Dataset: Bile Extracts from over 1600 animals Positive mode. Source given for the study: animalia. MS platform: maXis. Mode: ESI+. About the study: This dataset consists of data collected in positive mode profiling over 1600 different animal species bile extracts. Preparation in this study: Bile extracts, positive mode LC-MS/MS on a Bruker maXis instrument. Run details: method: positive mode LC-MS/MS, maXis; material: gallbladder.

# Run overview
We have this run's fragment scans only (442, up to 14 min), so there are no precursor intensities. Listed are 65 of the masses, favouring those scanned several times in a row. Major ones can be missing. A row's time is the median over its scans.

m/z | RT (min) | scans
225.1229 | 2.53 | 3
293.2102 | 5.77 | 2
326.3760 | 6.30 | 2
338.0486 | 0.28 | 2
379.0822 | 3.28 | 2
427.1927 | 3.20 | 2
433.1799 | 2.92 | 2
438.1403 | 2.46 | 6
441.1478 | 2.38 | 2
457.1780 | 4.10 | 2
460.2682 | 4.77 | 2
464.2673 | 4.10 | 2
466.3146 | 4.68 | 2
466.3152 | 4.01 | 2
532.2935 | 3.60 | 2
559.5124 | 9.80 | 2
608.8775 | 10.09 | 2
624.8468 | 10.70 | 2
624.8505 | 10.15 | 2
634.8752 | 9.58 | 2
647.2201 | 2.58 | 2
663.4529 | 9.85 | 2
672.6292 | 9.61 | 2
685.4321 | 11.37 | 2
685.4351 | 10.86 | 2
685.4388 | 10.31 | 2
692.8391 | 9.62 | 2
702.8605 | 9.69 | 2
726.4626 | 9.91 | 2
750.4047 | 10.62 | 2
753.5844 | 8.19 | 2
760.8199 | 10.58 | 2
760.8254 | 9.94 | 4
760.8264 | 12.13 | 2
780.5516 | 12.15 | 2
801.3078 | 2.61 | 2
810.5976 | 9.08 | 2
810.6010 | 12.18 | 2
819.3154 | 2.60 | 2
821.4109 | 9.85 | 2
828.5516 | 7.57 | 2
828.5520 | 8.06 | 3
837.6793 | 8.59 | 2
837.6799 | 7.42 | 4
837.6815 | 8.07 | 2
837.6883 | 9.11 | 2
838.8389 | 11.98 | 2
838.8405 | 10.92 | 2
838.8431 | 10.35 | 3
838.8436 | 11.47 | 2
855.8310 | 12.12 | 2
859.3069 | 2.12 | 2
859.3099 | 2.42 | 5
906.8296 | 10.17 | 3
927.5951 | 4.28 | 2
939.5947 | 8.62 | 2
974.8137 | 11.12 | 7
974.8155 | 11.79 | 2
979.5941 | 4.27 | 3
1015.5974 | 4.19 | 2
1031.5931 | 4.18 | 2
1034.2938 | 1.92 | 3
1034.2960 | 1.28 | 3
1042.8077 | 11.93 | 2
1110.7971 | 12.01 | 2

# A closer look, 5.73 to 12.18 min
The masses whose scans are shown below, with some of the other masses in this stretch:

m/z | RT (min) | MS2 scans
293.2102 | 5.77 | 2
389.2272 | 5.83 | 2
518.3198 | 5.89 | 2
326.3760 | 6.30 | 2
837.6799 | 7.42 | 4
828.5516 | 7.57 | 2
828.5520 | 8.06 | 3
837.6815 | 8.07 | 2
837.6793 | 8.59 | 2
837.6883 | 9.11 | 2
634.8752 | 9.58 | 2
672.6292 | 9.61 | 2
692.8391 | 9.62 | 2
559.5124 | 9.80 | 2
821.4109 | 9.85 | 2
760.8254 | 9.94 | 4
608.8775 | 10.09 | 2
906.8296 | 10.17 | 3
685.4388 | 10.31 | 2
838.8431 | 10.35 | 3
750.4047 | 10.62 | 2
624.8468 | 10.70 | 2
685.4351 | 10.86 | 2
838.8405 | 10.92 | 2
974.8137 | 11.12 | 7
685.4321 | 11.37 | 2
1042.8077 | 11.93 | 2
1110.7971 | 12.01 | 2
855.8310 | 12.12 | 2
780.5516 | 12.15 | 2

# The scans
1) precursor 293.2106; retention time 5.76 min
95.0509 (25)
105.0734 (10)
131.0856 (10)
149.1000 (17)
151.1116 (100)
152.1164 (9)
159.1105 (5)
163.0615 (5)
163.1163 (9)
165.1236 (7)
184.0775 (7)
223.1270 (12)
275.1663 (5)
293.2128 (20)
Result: Fragments: 151.1116 C10H15O+, 95.0509 C6H7O+. C18H29O3+; most likely C18H28O3 as [M+H]+. No structure assigned.

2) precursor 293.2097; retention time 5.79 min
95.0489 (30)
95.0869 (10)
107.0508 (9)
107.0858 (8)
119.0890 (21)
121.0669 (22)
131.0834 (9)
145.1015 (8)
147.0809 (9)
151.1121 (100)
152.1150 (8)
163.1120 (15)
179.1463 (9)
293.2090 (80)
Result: The ion is C18H29O3+.
Chance of each structure for C18H28O3 [M+H]+: FA 18:4+1O, CCC=CCC1C(=O)C=CC1CCCCCCCC(=O)O, p=13% | none of these, p=87%

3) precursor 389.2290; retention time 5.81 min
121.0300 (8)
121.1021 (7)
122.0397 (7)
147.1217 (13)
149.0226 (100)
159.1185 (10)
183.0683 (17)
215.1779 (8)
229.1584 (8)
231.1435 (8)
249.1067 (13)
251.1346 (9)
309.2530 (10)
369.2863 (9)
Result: Small ions: 121.1021 C9H13+.

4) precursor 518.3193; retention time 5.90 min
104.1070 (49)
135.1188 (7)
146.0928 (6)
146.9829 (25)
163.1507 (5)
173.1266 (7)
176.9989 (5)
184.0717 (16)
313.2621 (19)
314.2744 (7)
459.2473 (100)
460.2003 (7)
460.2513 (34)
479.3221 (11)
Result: Losses from the precursor: C3H9N to 459.2473. Peaks explained: 459.2473 C21H41NaO7P+, 104.1070 C5H14NO+. Probably LPC 16:0, C24H50NO7P, as [M+Na]+.

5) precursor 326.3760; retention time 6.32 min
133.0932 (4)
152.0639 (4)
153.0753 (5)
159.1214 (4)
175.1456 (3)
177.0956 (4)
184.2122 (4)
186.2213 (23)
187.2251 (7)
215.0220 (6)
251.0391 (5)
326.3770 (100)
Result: [M]+ of C22H48N; a weak lead is Didecyl-dimethylammonium, CCCCCCCCCC[N+](C)(C)CCCCCCCCCC or something close to it.

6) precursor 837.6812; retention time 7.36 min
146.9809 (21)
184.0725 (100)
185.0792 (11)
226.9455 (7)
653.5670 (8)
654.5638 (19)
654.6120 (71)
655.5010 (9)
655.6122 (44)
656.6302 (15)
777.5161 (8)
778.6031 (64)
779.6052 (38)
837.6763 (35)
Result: Losses from the precursor: C3H9N to 778.6031. Peaks explained: 779.6052 C43H85N2NaO6P+, 778.6031 C44H86NNaO6P+. Tentative composition C47H95N2NaO6P+.

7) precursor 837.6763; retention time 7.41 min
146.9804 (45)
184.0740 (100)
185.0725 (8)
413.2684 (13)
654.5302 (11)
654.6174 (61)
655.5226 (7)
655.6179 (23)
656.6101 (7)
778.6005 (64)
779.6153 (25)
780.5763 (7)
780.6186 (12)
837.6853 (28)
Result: Losses from the precursor: C3H9N to 778.6005. Tentative composition C47H95N2NaO6P+.

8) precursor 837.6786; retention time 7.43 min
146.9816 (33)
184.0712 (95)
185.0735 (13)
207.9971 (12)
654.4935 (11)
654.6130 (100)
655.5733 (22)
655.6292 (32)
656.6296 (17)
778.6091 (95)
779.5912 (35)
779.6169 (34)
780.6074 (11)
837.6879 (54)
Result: Losses from the precursor: C3H9N to 778.6091. Fragment formulas: 778.6091 C44H86NNaO6P+, 207.9971 C3H8NNaO6P+. Tentative composition C47H95N2NaO6P+.

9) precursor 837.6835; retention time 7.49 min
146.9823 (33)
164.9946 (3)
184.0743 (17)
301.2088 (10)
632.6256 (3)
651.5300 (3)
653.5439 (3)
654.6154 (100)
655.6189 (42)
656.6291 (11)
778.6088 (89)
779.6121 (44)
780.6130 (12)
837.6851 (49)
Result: C47H95N2NaO6P+; most likely C47H95N2O6P as [M+Na]+. No structure assigned.

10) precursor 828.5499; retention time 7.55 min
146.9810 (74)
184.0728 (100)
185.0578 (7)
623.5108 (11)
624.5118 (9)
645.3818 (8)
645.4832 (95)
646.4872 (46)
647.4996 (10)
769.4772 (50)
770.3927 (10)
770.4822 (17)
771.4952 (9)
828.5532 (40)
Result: Losses from the precursor: C3H9N to 769.4772. Tentative composition C46H80NNaO8P+.

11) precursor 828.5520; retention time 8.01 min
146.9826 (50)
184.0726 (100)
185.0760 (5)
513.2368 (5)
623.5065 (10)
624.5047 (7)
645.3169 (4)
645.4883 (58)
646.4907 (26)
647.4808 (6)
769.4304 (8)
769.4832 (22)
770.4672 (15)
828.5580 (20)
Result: Losses from the precursor: C3H9N to 769.4832. Tentative composition C46H80NNaO8P+. Likely class: Glycerophospholipids.

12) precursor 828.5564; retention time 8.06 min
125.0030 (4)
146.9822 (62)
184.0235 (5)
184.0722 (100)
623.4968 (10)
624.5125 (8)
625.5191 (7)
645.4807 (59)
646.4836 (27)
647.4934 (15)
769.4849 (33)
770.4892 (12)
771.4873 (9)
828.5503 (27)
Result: Losses from the precursor: C3H9N to 769.4849. Tentative composition C46H80NNaO8P+.

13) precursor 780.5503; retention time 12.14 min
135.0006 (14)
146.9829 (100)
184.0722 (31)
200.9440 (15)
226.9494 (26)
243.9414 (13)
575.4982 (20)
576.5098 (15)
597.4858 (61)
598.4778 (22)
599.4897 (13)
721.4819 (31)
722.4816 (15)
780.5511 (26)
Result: Fragments: 722.4816 C40H69NO8P+, 721.4819 C41H70O8P+, 184.0722 C5H15NO4P+, 146.9829 C4H4O4P+. C44H79NO8P+; most likely C44H78NO8P as [M+H]+. No structure assigned. Likely class: Glycerophospholipids.

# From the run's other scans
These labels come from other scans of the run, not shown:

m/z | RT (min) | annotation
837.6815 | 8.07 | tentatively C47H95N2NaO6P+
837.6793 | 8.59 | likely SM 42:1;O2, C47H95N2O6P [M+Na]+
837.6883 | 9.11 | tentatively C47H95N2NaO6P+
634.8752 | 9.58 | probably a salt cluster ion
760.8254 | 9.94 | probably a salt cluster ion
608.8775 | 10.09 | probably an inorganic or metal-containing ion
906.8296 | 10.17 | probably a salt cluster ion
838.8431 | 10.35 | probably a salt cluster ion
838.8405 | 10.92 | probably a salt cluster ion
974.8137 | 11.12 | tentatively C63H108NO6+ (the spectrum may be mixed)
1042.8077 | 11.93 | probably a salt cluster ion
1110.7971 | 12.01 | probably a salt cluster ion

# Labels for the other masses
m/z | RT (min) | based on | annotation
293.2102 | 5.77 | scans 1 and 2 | probably C18H28O3 [M+H]+
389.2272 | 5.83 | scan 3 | unknown
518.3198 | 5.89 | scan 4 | likely LPC 16:0, C24H50NO7P [M+Na]+
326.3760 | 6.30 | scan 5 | tentatively Didecyl-dimethylammonium or an isomer, C22H48N [M]+, usually a lab contaminant
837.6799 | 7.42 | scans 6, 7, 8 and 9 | probably C47H95N2O6P [M+Na]+
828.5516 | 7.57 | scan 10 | tentatively C46H80NNaO8P+
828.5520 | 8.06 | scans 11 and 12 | tentatively C46H80NNaO8P+
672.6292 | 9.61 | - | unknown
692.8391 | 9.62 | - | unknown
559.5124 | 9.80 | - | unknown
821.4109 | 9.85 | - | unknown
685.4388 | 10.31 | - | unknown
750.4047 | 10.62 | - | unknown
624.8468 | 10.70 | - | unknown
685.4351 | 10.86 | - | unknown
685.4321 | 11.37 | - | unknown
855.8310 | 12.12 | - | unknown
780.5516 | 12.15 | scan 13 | probably C44H78NO8P [M+H]+